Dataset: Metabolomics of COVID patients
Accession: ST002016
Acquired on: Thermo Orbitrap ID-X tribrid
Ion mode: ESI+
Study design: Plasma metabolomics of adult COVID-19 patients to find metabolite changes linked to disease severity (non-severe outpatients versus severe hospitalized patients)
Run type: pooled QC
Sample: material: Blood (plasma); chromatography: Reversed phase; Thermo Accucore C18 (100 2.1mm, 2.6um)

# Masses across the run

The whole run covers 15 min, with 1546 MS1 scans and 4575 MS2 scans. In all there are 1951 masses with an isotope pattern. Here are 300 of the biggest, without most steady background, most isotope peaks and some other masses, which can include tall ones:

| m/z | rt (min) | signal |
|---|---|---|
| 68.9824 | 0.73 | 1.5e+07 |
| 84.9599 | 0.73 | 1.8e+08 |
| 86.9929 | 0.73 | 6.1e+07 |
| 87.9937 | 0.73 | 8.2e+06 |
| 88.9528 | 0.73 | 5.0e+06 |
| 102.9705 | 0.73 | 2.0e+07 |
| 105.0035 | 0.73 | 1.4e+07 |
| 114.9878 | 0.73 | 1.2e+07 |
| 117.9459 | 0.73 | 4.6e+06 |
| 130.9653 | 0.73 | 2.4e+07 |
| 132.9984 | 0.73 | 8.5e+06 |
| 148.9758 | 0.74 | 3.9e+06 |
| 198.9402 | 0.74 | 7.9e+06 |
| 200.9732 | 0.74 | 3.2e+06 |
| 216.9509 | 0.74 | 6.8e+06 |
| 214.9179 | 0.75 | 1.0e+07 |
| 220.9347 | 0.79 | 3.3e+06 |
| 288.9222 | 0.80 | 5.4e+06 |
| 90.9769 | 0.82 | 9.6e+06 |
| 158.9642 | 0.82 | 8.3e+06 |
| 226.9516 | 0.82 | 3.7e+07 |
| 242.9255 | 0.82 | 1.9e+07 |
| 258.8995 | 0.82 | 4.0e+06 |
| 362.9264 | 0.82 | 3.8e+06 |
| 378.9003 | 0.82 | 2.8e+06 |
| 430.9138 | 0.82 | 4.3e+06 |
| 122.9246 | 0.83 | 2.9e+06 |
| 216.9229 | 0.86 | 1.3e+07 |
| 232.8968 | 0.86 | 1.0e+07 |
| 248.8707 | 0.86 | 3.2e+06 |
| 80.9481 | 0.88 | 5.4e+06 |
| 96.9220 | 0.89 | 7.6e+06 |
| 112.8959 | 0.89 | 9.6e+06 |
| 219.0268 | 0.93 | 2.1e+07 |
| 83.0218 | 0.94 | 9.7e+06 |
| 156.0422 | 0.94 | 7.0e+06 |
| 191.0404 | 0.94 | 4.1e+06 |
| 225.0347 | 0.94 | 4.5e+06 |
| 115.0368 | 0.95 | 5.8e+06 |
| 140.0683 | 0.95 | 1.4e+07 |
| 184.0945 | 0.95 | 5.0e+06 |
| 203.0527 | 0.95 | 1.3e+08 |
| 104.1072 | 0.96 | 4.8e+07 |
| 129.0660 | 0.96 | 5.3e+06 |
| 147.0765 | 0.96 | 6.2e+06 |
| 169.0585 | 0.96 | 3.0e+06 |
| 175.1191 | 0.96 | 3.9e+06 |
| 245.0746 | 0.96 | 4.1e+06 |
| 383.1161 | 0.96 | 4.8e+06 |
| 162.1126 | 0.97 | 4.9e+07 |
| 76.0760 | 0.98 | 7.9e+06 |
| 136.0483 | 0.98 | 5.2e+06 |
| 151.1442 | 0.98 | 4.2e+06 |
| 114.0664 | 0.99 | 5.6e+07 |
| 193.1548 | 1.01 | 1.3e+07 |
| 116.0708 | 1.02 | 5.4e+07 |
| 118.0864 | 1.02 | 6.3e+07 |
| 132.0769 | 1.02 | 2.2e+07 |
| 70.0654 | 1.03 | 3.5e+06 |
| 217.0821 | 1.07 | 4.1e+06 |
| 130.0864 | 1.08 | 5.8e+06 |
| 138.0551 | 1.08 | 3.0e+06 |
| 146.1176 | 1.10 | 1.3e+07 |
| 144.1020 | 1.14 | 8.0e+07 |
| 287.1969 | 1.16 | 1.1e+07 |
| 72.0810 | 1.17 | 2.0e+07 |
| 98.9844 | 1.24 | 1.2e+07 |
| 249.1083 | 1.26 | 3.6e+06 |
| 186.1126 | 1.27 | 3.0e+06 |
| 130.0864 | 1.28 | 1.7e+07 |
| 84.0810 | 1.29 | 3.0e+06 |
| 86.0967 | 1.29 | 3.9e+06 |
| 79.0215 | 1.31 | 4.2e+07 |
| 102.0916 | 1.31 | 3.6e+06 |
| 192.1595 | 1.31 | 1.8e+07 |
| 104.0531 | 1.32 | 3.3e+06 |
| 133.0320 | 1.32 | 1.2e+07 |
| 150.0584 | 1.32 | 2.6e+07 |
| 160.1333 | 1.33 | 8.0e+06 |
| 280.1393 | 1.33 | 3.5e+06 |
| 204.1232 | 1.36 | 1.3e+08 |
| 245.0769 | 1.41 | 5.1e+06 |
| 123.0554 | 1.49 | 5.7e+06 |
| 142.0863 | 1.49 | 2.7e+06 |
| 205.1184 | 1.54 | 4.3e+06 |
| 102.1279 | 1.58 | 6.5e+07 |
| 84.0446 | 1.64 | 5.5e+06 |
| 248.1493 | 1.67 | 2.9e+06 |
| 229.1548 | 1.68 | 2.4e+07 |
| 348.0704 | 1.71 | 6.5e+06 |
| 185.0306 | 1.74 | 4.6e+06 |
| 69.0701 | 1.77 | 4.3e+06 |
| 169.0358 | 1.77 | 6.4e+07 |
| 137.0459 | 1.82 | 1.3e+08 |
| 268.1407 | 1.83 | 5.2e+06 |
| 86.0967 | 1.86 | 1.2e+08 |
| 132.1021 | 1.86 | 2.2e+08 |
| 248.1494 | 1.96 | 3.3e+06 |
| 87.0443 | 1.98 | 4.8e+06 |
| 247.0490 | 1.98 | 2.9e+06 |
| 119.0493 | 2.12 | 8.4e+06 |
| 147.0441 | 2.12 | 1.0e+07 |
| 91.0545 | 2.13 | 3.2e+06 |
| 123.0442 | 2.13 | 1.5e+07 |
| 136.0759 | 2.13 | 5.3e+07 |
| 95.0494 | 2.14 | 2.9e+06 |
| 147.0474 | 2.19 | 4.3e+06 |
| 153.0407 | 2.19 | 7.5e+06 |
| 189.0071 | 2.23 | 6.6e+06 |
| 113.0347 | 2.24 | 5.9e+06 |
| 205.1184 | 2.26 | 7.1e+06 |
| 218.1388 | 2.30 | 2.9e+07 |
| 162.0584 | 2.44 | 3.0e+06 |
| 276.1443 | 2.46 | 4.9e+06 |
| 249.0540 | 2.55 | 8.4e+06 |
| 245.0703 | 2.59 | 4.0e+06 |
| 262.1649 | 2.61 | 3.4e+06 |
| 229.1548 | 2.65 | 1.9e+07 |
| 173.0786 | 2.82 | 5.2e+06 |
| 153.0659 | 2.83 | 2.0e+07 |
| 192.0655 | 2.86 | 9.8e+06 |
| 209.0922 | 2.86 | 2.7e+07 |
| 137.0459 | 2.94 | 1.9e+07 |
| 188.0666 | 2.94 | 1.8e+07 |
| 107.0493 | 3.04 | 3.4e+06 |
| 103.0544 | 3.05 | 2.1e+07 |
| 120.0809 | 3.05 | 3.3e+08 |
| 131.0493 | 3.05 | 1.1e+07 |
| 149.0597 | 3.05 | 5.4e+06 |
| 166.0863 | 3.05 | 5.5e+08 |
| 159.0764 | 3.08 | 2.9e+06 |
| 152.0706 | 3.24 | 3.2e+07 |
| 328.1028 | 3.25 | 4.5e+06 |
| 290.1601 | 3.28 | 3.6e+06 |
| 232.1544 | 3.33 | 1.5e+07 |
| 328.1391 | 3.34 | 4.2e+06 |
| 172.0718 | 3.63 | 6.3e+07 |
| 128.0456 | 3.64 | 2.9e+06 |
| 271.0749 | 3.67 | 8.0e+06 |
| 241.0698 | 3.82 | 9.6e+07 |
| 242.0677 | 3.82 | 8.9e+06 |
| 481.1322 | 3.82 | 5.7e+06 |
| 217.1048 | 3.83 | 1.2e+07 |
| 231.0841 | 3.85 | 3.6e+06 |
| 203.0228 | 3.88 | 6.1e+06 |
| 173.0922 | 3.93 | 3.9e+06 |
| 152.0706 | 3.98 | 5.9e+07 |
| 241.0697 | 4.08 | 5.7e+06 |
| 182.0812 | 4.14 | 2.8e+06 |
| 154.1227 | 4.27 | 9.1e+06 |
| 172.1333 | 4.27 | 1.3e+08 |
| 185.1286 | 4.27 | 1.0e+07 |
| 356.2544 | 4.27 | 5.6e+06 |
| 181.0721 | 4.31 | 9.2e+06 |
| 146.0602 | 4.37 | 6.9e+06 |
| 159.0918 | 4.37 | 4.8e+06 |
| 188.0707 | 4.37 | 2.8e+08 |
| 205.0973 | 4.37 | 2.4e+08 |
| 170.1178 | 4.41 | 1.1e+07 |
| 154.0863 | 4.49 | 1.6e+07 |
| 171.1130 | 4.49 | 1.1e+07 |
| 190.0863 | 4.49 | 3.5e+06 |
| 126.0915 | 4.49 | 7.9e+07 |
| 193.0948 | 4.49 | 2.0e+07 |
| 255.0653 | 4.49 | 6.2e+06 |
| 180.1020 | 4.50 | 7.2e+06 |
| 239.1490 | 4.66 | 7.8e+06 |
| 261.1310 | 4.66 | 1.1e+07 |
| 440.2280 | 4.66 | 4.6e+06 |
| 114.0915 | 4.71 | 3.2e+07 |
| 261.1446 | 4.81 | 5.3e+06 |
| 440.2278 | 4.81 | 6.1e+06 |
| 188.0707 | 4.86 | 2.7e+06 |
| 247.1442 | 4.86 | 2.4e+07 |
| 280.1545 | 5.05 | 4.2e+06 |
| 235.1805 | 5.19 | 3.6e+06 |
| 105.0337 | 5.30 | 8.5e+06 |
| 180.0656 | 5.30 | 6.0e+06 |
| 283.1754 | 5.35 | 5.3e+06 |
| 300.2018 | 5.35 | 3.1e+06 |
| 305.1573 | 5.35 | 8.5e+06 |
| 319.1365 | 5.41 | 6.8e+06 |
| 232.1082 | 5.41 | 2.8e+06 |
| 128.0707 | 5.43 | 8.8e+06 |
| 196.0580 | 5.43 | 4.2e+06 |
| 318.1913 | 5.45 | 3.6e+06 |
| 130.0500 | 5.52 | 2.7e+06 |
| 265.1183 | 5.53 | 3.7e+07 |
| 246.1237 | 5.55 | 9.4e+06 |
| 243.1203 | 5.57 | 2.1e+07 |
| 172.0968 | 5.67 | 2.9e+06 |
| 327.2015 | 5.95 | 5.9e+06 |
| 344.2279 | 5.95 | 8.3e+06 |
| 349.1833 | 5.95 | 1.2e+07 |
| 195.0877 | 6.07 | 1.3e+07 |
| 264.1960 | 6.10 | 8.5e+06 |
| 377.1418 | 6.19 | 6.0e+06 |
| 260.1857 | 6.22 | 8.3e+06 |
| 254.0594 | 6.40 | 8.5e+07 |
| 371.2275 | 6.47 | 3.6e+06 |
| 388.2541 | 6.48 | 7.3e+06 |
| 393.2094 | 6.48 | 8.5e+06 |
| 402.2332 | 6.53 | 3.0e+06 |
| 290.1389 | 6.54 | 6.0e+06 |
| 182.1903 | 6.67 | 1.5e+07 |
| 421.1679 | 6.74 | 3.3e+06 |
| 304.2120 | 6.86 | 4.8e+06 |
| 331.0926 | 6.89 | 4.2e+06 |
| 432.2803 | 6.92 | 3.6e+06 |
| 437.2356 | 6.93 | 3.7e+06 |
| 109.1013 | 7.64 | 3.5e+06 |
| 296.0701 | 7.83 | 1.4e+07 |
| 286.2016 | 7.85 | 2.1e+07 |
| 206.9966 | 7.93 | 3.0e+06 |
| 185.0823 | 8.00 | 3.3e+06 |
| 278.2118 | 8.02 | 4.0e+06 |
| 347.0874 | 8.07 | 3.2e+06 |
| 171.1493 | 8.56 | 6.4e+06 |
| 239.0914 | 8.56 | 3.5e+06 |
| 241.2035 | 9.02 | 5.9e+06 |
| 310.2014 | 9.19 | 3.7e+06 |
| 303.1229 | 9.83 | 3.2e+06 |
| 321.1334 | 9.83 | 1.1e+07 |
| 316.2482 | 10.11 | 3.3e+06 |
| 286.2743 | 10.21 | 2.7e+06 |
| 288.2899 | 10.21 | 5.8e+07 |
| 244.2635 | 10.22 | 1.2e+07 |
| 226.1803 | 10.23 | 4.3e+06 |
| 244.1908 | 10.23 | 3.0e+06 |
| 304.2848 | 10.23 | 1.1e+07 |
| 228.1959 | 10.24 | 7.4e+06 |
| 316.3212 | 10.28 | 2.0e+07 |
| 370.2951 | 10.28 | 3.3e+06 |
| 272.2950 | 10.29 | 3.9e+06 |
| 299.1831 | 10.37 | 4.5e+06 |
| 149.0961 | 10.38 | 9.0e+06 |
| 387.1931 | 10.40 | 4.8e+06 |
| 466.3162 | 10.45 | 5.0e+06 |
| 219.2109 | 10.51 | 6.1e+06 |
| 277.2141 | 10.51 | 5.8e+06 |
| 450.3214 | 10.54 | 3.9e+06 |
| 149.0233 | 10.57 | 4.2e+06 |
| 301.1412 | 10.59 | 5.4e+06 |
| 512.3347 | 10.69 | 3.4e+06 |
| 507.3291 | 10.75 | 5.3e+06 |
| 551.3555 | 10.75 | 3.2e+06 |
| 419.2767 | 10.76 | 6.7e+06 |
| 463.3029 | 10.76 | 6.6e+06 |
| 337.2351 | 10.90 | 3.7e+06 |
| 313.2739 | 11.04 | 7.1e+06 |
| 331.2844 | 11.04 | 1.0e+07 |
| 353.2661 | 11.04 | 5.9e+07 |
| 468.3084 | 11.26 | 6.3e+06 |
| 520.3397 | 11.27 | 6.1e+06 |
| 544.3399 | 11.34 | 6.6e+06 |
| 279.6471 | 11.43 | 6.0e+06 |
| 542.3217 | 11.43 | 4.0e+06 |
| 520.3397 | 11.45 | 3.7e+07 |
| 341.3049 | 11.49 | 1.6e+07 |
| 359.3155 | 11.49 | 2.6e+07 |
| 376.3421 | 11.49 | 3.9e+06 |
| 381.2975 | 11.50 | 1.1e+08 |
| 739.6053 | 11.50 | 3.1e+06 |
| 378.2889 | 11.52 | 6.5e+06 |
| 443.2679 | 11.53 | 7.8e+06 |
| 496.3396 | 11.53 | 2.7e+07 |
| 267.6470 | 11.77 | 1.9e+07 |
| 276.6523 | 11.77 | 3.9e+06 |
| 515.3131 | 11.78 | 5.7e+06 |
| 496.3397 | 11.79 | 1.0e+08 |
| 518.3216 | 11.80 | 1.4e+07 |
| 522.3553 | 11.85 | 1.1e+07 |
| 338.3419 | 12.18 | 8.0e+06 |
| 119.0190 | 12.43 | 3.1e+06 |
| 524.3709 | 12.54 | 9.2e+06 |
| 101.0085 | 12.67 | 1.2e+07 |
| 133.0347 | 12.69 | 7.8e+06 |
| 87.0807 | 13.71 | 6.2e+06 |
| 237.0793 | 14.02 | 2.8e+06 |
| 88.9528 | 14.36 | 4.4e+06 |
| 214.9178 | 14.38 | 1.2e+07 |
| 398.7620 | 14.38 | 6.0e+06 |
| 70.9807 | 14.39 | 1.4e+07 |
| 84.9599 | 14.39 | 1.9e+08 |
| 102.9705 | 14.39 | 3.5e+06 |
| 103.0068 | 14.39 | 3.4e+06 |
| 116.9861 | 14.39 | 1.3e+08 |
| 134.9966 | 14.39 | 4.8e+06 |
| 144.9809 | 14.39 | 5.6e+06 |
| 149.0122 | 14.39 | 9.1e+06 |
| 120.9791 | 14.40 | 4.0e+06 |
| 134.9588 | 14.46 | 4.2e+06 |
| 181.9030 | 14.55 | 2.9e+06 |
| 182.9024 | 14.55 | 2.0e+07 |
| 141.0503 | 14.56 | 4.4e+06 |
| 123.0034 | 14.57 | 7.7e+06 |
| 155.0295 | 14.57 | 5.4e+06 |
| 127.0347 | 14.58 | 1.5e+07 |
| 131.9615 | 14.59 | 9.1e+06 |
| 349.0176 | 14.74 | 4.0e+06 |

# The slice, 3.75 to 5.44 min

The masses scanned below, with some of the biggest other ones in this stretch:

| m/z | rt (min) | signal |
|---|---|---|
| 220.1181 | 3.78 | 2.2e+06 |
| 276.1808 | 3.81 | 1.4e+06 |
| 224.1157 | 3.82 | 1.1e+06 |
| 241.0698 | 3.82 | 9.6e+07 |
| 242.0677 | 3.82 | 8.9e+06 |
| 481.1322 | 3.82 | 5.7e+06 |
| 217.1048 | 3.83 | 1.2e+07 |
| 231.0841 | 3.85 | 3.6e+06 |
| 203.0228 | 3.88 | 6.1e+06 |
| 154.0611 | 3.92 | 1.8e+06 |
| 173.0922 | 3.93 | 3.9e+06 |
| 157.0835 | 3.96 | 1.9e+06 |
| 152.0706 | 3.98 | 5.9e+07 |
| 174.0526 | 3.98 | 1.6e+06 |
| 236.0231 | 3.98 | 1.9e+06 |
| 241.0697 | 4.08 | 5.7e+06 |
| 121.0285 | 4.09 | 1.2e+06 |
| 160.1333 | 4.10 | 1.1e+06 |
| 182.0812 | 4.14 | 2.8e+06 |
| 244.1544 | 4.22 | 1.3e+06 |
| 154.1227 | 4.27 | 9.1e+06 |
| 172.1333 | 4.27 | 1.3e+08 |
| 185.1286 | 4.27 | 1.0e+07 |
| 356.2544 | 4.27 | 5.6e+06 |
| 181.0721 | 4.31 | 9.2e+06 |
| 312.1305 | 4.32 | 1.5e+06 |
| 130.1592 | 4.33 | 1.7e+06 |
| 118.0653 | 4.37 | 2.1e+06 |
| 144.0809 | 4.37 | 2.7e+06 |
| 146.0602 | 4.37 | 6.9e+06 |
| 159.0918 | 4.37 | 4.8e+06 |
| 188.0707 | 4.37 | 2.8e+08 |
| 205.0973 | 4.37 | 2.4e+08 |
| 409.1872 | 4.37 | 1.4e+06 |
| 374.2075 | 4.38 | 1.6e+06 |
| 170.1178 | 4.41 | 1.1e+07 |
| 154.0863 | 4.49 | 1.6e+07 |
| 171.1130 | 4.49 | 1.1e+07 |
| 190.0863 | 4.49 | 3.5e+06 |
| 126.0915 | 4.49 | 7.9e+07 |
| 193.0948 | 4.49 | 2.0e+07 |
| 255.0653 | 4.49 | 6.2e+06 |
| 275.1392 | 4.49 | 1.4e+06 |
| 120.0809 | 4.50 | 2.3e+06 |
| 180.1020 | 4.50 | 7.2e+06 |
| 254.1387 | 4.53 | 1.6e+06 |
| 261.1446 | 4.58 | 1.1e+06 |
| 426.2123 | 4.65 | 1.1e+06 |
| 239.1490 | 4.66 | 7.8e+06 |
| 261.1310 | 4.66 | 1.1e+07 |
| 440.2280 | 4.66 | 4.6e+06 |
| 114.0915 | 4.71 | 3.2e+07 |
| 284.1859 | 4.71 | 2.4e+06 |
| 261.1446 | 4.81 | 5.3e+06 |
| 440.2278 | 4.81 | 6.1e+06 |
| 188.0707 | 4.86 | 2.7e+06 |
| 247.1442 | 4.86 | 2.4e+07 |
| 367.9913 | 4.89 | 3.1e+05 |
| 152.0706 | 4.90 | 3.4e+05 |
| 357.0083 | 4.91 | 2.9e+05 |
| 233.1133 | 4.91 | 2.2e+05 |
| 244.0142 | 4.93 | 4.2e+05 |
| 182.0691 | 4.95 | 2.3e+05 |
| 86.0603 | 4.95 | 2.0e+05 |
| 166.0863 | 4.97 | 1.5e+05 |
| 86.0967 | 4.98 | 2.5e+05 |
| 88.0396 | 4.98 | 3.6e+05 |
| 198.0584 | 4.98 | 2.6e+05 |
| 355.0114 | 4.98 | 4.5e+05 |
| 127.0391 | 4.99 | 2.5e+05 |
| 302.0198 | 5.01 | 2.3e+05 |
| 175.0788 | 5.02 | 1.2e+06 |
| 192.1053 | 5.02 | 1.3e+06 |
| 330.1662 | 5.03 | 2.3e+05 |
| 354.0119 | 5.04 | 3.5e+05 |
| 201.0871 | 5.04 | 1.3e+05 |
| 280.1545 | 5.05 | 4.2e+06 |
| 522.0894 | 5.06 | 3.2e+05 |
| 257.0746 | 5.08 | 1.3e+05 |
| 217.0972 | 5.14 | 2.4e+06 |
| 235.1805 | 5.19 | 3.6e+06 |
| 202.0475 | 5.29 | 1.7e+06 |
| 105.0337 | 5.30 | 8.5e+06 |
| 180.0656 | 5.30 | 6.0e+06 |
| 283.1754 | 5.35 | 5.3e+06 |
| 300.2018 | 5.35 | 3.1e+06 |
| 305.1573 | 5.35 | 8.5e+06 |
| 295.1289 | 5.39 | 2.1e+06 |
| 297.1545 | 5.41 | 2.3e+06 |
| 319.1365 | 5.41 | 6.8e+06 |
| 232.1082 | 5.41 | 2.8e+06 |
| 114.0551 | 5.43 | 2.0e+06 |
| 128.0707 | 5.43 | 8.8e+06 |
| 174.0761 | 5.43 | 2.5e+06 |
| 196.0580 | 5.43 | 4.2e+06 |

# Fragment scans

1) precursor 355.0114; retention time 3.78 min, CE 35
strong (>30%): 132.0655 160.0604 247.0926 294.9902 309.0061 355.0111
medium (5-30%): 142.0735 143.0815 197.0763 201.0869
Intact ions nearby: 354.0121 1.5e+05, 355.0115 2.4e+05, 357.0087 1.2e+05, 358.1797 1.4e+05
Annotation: Neutral losses: CH2O2 to 309.0061, C2H4O2 to 294.9902. Small ions: 143.0815 C6H11N2O2+, 132.0655 C5H10NO3+. No formula scored well. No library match.

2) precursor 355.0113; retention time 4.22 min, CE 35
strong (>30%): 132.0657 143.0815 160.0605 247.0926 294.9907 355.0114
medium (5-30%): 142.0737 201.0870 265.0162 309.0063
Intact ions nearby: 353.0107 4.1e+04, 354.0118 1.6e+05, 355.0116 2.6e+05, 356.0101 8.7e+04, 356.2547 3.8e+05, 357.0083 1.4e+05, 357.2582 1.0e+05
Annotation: Neutral losses: CH2O2 to 309.0063, C2H4O2 to 294.9907. Small ions: 143.0815 C6H11N2O2+, 132.0657 C5H10NO3+. No formula scored well. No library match.

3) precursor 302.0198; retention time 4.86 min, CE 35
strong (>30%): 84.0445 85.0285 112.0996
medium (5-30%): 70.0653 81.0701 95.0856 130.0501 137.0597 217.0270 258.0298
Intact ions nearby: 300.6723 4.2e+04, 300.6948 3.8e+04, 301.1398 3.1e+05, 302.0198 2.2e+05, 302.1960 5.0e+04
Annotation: Neutral losses: CO2 to 258.0298. Small ions: 130.0501 C5H8NO3+, 95.0856 C7H11+, 85.0285 C4H5O2+, 84.0445 C4H6NO+, 81.0701 C6H9+, 70.0653 C4H8N+. Possible markers: 84.0445 (glutamate or glutamine fragment), 70.0653 (proline immonium). No formula scored well. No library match.

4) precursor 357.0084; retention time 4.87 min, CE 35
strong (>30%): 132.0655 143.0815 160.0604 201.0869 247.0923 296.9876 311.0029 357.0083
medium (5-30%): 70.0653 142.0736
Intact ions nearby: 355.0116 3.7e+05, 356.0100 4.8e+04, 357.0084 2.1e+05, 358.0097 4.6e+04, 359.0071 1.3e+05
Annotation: Neutral losses: CH2O2 to 311.0029, C2H4O2 to 296.9876. Small ions: 143.0815 C6H11N2O2+, 132.0655 C5H10NO3+, 70.0653 C4H8N+. Possible markers: 70.0653 (proline immonium). No formula scored well. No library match.

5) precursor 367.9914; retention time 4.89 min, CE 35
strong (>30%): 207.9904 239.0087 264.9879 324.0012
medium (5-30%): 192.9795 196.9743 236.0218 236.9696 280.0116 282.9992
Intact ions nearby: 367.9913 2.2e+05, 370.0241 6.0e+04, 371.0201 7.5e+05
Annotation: Reads as iron adduct ion (FeC9H14NO11+). Confidence 0.84.

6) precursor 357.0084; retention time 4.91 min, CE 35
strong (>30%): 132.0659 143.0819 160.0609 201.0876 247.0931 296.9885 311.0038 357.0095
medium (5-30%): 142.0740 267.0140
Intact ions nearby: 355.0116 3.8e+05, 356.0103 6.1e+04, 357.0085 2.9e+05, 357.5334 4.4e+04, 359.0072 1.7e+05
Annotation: Neutral losses: CH2O2 to 311.0038, C2H4O2 to 296.9885. Small ions: 143.0819 C6H11N2O2+, 132.0659 C5H10NO3+. Ranked ion formulas (unconfirmed): C13H14BrN2O5+, score 0.31. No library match.

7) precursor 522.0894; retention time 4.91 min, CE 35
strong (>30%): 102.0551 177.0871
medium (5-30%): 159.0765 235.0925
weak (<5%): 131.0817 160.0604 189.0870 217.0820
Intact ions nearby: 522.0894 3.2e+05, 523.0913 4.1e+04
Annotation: Small ions: 159.0765 C6H11N2O3+, 102.0551 C4H8NO2+. Ranked ion formulas (unconfirmed): C14H26N3O14P2+, score 0.30. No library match.

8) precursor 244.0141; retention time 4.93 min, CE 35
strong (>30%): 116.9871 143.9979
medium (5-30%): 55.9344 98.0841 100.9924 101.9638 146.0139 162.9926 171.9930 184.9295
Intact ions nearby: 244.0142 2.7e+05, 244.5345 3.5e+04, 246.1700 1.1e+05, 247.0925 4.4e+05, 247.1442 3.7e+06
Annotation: Reads as iron adduct ion (FeC7H12N2O4+). Confidence 0.76.

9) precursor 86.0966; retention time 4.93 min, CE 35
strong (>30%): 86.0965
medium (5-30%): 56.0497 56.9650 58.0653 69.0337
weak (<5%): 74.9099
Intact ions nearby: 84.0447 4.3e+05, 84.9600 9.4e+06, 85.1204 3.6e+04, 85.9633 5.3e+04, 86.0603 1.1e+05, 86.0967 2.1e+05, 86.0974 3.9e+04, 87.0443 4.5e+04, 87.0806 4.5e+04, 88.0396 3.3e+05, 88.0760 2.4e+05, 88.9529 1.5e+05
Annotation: The ion is C5H12N+. This scan alone may not settle the call.

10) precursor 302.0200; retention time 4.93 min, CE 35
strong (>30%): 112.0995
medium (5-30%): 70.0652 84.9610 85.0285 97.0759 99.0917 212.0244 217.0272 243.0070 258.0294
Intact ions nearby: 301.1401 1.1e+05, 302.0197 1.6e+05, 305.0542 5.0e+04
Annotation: Neutral losses: CO2 to 258.0294. Small ions: 99.0917 C5H11N2+, 97.0759 C5H9N2+, 85.0285 C4H5O2+, 70.0652 C4H8N+. Possible markers: 70.0652 (proline immonium). No formula scored well. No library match.

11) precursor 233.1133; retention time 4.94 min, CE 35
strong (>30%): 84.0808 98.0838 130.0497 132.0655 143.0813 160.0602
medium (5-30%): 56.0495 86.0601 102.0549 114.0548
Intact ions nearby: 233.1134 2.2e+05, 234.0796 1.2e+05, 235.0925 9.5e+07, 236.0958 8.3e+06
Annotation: Tentative composition C9H17N2O5+. Confidence 0.78.
Assigned peaks:
160.0602 C6H10NO4+ (C3H7NO lost)
143.0813 C6H11N2O2+ (C3H6O3 lost)
132.0655 C5H10NO3+
130.0497 C5H8NO3+
114.0548 C5H8NO2+
102.0549 C4H8NO2+
86.0601 C4H8NO+
84.0808 C5H10N+
56.0495 C3H6N+

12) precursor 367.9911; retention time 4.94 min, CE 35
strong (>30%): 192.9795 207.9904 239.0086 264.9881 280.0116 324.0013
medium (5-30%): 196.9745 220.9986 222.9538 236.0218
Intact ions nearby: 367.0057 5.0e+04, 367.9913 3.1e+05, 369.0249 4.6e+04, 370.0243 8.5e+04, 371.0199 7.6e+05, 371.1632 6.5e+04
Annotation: Reads as iron adduct ion (FeC9H14NO11+). Confidence 0.84.

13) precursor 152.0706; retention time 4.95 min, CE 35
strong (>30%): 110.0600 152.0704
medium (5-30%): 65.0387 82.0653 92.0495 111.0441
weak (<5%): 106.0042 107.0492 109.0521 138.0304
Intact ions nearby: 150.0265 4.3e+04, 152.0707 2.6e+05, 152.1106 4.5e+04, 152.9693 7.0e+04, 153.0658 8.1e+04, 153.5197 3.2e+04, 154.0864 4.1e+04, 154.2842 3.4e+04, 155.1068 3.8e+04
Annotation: Tentatively Acetaminophen, CC(=O)Nc1ccc(O)cc1 (C8H9NO2, [M+H]+). Confidence 0.57. Likely class: Phenols.
Ranked candidates for C8H9NO2 [M+H]+:
Acetaminophen, CC(=O)Nc1ccc(O)cc1 57%
other 43%
Assigned peaks:
152.0704 C8H10NO2+ precursor
111.0441 C6H7O2+ (C2H3N lost)
110.0600 C6H8NO+ (C2H2O lost)
92.0495 C6H6N+ (C2H4O2 lost)
82.0653 C5H8N+ (C3H2O2 lost)
65.0387 C5H5+ (C3H5NO2 lost)

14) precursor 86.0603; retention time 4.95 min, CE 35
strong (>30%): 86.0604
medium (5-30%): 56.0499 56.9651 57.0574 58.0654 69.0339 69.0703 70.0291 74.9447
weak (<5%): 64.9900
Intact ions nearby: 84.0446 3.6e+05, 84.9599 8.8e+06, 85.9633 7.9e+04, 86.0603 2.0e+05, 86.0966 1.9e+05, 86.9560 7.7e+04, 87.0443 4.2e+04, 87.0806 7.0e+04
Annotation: Ion C4H8NO+, likely [M+H]+ of C4H7NO; structure open. Confidence 0.92. The spectrum may be mixed.
Assigned peaks:
86.0604 C4H8NO+ precursor
70.0291 C3H4NO+ (CH4 lost)
69.0339 C4H5O+ (NH3 lost)
58.0654 C3H8N+ (CO lost)
56.0499 C3H6N+ (CH2O lost)

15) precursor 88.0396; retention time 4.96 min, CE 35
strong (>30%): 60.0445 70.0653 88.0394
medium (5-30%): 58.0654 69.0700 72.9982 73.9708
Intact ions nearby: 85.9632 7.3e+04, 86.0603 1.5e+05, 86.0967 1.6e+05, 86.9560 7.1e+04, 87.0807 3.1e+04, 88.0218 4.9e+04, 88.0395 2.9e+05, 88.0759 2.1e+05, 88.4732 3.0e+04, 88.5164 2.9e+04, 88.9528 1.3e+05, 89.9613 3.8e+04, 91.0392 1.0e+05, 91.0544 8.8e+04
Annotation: Ion C3H6NO2+, likely [M+H]+ of C3H5NO2; structure open. The spectrum may be mixed.

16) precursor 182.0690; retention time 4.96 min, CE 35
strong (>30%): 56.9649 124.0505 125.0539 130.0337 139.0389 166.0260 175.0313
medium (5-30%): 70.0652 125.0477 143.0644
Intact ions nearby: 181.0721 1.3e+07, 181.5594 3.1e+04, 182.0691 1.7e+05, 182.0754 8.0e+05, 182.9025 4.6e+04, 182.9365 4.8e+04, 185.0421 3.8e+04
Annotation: Small ions: 139.0389 C7H7O3+, 124.0505 C5H6N3O+, 70.0652 C4H8N+. Possible markers: 70.0652 (proline immonium). No formula scored well. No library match. The spectrum may be mixed.

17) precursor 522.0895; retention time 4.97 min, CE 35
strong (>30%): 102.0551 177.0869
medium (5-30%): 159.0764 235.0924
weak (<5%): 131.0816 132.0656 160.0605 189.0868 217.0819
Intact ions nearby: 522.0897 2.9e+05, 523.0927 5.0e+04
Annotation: Small ions: 159.0764 C6H11N2O3+, 102.0551 C4H8NO2+. Ranked ion formulas (unconfirmed): C14H26N3O14P2+, score 0.26. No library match.

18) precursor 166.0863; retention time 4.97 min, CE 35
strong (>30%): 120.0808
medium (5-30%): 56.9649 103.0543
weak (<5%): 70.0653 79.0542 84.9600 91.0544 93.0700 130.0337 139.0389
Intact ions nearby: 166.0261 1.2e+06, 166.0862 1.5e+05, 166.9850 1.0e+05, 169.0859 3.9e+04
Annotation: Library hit: Phenylalanine; C9H11NO2; [M+H]+; O=C(O)C(N)Cc1ccccc1. Belongs to Organic acids and derivatives / Carboxylic acids and derivatives.
Assigned peaks:
120.0808 C8H10N+ phenylalanine immonium
103.0543 C8H7+ (CH5NO2 lost)
93.0700 C7H9+ (*Cc1ccccc1)
91.0544 C7H7+ benzyl/tropylium
79.0542 C6H7+ (*c1ccccc1)

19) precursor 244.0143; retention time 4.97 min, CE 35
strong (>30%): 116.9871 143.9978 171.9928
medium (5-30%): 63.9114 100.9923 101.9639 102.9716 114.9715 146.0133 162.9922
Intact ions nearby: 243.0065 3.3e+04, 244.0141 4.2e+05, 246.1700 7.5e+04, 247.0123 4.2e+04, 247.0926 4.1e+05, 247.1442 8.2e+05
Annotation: Reads as iron adduct ion (FeC7H12N2O4+). Confidence 0.76.

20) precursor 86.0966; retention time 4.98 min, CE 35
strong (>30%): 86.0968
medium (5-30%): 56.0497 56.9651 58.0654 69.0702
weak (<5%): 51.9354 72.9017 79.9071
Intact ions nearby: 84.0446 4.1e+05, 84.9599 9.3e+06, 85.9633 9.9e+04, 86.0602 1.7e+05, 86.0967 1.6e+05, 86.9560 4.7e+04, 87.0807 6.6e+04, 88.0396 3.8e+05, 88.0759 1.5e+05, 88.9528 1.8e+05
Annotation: Ion C5H12N+, likely [M+H]+ of C5H11N; structure open. The spectrum may be mixed.

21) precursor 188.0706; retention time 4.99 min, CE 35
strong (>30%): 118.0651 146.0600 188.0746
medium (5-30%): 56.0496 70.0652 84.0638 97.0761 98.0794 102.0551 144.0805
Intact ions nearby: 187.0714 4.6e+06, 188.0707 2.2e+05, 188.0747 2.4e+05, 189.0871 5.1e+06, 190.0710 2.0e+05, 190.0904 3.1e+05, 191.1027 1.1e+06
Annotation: Neutral losses: C2H2O to 146.0600. Small ions: 144.0805 C10H10N+, 118.0651 C8H8N+, 97.0761 C5H9N2+, 56.0496 C3H6N+. No formula scored well. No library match. The spectrum may be mixed.

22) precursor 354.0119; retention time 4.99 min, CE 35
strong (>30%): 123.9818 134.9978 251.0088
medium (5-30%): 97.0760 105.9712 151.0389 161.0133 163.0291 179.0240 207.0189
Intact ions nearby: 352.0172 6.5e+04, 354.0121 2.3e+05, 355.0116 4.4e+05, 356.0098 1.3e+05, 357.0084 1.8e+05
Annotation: Small ions: 97.0760 C5H9N2+. No formula scored well. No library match.

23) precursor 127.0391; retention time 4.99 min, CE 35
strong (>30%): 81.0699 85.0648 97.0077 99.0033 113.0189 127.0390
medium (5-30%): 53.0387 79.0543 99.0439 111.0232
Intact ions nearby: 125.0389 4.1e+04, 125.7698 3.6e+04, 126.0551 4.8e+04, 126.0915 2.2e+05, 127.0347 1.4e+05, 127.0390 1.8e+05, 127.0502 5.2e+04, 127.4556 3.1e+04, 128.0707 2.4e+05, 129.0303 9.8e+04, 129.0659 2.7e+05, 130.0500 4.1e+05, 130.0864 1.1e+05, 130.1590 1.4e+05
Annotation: Tentative composition C6H7O3+. Some main peaks are unassigned, so the spectrum may be mixed. The spectrum may be mixed.

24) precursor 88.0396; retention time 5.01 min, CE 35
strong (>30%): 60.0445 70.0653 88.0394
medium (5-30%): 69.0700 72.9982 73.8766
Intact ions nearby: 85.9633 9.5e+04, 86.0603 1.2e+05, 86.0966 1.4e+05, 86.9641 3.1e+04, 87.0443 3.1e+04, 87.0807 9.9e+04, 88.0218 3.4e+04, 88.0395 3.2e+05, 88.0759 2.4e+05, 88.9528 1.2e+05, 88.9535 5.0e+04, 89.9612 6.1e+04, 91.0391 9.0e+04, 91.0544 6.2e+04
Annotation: Ion C3H6NO2+, likely [M+H]+ of C3H5NO2; structure open.

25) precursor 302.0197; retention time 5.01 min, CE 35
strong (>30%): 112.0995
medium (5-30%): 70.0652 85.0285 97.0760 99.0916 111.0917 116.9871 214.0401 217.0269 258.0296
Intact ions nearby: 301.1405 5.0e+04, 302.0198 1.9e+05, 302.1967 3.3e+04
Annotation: Neutral losses: CO2 to 258.0296. Small ions: 99.0916 C5H11N2+, 97.0760 C5H9N2+, 85.0285 C4H5O2+, 70.0652 C4H8N+. Possible markers: 70.0652 (proline immonium). No formula scored well. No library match.

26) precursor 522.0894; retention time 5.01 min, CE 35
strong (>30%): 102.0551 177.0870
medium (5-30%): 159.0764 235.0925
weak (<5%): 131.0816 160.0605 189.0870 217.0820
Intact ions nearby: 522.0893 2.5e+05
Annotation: Small ions: 159.0764 C6H11N2O3+, 102.0551 C4H8NO2+. Ranked ion formulas (unconfirmed): C14H26N3O14P2+, score 0.18. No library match.

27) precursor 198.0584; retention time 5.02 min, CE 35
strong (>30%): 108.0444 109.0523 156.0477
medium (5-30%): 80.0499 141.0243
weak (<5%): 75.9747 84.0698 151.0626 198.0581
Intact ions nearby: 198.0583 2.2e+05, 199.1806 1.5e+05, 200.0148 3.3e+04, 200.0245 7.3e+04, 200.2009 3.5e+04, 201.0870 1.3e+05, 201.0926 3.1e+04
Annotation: The ion is C9H12NO2S+. Confidence 1.00.
Assigned peaks:
198.0581 C9H12NO2S+ precursor
156.0477 C7H10NOS+ (C2H2O lost)
109.0523 C6H7NO+•
108.0444 C6H6NO+ (C3H6OS lost)
80.0499 C5H6N+

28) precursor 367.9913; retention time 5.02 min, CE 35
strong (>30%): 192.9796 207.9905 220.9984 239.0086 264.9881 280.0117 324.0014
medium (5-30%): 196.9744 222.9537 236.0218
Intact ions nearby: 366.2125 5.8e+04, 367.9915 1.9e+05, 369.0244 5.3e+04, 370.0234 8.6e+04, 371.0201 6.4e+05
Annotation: Reads as iron adduct ion (FeC9H14NO11+). Confidence 0.84.

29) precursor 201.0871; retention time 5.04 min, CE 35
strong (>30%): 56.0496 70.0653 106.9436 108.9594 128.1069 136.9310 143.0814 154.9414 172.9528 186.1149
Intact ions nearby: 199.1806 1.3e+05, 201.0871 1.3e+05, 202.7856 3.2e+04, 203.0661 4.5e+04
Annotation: Tentative composition C8H13N2O4+. Some main peaks are unassigned, so the spectrum may be mixed.

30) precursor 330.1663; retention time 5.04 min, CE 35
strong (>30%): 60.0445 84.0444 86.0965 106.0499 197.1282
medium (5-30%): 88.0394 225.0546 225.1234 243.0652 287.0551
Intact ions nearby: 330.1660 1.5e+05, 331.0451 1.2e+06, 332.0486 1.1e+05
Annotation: The ion is C14H24N3O6+. Confidence 1.00. Likely class: Carboxylic acids and derivatives.
Ranked candidates:
Glu-Leu-Ser, CC(C)CC(NC(=O)C(N)CCC(=O)O)C(=O)NC(CO)C(=O)O as [M+H-H2O]+ 12%
CC(C)CC(NC(=O)C1CCC(=O)N1)C(=O)NC(CO)C(=O)O as [M+H]+ (in silico) 7%
Glu-Ile-Ser, CCC(C)C(NC(=O)C(N)CCC(=O)O)C(=O)NC(CO)C(=O)O as [M+H-H2O]+ 4%
other 77%
Assigned peaks:
225.1234 C11H17N2O3+
197.1282 C10H17N2O2+
106.0499 C3H8NO3+
88.0394 C3H6NO2+
86.0965 C5H12N+
84.0444 C4H6NO+
60.0445 C2H6NO+

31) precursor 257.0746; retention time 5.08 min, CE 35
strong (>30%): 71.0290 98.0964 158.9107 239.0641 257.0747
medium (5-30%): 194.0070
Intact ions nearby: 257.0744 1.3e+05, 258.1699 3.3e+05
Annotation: Tentatively Ethylenediaminetriacetic acid, O=C(O)CNCCN(CC(=O)O)CC(=O)O (C8H14N2O6, [M+Na]+). Confidence 0.66. Likely class: Carboxylic acids and derivatives. This ion alone may not settle the call.
Assigned peaks:
257.0747 C8H14N2NaO6+ precursor
239.0641 C8H12N2NaO5+ (H2O lost)
98.0964 C6H12N+

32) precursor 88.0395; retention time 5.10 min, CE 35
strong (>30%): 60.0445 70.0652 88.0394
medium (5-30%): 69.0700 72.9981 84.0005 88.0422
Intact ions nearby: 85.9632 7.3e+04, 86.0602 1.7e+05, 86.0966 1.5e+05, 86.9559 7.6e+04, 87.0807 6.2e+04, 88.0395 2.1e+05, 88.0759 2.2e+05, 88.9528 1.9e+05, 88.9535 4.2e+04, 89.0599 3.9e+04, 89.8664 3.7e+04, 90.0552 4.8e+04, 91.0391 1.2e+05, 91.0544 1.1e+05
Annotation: Tentative composition C3H6NO2+. Possibly formed in the source. The spectrum may be mixed.

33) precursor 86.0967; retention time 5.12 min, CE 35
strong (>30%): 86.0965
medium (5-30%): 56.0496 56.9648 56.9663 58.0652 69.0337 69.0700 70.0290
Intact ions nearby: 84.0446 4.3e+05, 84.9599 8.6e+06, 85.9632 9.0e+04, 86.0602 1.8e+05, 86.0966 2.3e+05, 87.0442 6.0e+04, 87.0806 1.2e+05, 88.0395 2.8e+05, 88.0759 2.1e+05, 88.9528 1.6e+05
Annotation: Tentative composition C5H12N+. This scan alone may not settle the call. The spectrum may be mixed.

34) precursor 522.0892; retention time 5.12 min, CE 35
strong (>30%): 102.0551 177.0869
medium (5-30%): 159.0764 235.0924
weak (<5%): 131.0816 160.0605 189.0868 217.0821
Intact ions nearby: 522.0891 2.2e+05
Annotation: Small ions: 159.0764 C6H11N2O3+, 102.0551 C4H8NO2+. Ranked ion formulas (unconfirmed): C14H26N3O14P2+, score 0.24. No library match.

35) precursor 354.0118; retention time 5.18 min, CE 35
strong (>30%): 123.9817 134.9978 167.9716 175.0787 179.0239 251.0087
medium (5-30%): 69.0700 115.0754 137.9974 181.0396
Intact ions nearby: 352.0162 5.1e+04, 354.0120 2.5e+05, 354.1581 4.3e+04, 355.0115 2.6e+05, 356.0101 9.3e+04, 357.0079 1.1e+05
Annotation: Small ions: 115.0754 C6H11O2+, 69.0700 C5H9+. No formula scored well. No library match.

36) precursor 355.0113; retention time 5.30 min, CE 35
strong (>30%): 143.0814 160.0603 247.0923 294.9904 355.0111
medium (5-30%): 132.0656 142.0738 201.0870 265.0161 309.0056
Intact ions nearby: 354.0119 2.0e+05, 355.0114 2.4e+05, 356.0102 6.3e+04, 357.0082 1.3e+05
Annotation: Neutral losses: CH2O2 to 309.0056, C2H4O2 to 294.9904. Small ions: 143.0814 C6H11N2O2+, 132.0656 C5H10NO3+. No formula scored well. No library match.

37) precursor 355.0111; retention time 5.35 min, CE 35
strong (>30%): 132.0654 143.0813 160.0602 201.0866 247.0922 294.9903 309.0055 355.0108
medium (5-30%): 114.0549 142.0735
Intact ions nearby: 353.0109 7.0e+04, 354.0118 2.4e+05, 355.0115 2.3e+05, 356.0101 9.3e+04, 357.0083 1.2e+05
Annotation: Neutral losses: CH2O2 to 309.0055, C2H4O2 to 294.9903. Small ions: 143.0813 C6H11N2O2+, 132.0654 C5H10NO3+, 114.0549 C5H8NO2+. No formula scored well. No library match.

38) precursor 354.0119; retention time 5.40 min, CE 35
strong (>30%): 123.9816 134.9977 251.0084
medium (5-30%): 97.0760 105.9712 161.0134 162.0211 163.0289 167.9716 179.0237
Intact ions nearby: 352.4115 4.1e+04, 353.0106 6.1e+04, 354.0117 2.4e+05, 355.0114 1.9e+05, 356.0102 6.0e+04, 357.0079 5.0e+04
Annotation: Small ions: 97.0760 C5H9N2+. No formula scored well. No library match.

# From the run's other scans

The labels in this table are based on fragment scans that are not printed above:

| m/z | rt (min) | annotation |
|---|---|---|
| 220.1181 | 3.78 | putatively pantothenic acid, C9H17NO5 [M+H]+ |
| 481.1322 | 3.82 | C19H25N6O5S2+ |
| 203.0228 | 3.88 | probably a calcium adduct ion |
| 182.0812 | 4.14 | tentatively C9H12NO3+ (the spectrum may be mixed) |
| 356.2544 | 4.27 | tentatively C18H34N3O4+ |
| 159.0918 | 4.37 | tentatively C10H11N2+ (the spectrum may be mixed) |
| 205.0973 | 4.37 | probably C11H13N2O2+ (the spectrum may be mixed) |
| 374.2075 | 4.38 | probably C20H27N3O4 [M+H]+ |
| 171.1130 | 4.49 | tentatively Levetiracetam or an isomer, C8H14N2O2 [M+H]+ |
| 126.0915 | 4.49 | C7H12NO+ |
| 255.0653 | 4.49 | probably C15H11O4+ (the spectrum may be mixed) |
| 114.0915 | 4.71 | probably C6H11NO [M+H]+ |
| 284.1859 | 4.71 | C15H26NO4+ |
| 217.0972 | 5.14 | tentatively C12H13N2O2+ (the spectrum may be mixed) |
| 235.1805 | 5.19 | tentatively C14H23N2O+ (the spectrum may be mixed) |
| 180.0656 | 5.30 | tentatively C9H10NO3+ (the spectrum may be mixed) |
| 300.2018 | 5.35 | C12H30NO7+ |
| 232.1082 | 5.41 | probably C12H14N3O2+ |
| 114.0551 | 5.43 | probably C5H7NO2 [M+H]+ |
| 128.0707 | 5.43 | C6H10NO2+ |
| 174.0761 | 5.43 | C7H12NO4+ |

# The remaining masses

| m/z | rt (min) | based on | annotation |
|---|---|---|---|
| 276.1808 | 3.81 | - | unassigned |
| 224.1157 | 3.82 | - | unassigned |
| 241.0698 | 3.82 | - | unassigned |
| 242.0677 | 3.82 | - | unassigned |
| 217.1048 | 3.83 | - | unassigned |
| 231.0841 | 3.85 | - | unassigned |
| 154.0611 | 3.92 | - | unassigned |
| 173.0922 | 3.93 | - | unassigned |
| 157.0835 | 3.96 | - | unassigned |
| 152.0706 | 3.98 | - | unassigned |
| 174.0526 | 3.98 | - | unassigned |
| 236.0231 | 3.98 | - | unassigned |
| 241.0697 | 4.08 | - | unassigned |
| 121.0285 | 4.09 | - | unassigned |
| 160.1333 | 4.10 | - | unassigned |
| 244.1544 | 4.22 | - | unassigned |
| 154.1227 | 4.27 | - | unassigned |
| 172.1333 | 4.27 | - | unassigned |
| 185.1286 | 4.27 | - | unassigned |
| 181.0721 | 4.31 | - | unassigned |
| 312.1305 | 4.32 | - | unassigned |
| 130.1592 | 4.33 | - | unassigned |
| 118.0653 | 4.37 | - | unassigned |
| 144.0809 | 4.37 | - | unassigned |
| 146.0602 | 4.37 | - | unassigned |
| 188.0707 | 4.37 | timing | probably [M+H-NH3]+ of the molecule that gives 205.0973 (C11H12N2O2) |
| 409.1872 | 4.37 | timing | probably [2M+H]+ of the molecule that gives 205.0973 (C11H12N2O2) |
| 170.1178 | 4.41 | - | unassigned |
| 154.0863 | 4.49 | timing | probably [M+H-NH3]+ of the molecule that gives 171.1130 (tentatively Levetiracetam or an isomer) |
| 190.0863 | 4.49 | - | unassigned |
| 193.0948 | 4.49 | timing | probably [M+Na]+ of the molecule that gives 171.1130 (tentatively Levetiracetam or an isomer) |
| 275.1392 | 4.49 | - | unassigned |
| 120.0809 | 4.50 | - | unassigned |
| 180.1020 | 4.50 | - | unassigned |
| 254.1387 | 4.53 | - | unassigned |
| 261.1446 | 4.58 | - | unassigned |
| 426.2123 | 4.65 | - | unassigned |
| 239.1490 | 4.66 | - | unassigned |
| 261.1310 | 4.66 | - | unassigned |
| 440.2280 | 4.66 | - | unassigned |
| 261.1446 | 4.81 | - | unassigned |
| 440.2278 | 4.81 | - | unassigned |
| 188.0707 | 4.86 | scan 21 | unassigned |
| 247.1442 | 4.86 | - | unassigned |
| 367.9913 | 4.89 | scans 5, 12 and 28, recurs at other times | probably an iron adduct ion (perhaps background, or a peak's tail) |
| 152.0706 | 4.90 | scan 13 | tentatively Acetaminophen, C8H9NO2 [M+H]+ |
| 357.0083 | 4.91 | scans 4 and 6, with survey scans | probably an isotope peak of 355.0114 |
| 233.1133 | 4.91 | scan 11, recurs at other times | tentatively C9H17N2O5+ (perhaps background, or a peak's tail) |
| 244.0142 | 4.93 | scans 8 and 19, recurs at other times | probably an iron adduct ion (perhaps background, or a peak's tail) |
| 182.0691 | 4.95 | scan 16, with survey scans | probably an isotope peak of 181.0721 |
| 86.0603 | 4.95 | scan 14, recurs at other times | probably C4H7NO [M+H]+ (the spectrum may be mixed) (perhaps background, or a peak's tail) |
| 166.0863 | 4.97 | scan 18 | putatively Phenylalanine, C9H11NO2 [M+H]+ |
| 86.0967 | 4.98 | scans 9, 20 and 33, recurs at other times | probably C5H11N [M+H]+ (the spectrum may be mixed) (perhaps background, or a peak's tail) |
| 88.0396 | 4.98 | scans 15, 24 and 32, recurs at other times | probably C3H5NO2 [M+H]+ (the spectrum may be mixed) (perhaps background, or a peak's tail) |
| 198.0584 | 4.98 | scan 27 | C9H12NO2S+ |
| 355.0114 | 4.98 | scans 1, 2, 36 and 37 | unassigned |
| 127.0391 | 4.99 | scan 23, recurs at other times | tentatively C6H7O3+ (the spectrum may be mixed) (perhaps background, or a peak's tail) |
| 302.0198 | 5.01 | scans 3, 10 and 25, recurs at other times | unassigned (perhaps background, or a peak's tail) |
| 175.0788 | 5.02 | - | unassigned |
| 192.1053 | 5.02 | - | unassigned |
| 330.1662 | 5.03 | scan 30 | C14H24N3O6+ |
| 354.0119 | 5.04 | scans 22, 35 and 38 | unassigned |
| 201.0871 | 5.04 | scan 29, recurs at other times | tentatively C8H13N2O4+ (the spectrum may be mixed) (perhaps background, or a peak's tail) |
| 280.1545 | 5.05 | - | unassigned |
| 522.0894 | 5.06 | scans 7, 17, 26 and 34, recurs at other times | unassigned (perhaps background, or a peak's tail) |
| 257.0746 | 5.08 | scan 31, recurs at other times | tentatively Ethylenediaminetriacetic acid, C8H14N2O6 [M+Na]+ (perhaps background, or a peak's tail) |
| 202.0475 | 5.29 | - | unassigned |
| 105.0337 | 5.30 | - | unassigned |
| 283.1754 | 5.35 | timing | probably [M+H]+ of the molecule that gives 300.2018 (C12H26O7) |
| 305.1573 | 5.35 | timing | probably [M+Na]+ of the molecule that gives 300.2018 (C12H26O7) |
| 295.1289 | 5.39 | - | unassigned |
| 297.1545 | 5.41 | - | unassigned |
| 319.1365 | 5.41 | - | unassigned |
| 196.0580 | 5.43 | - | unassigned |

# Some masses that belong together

- At 4.37 min, 3 masses probably come from one molecule, C11H12N2O2: 205.0973 [M+H]+, 409.1872 [2M+H]+ and 188.0707 [M+H-NH3]+.
- At 4.49 min, 3 masses probably come from one molecule, tentatively Levetiracetam or an isomer (C8H14N2O2): 171.1130 [M+H]+, 193.0948 [M+Na]+ and 154.0863 [M+H-NH3]+.
- At 5.35 min, 3 masses probably come from one molecule, C12H26O7: 300.2018 [M+NH4]+, 283.1754 [M+H]+ and 305.1573 [M+Na]+.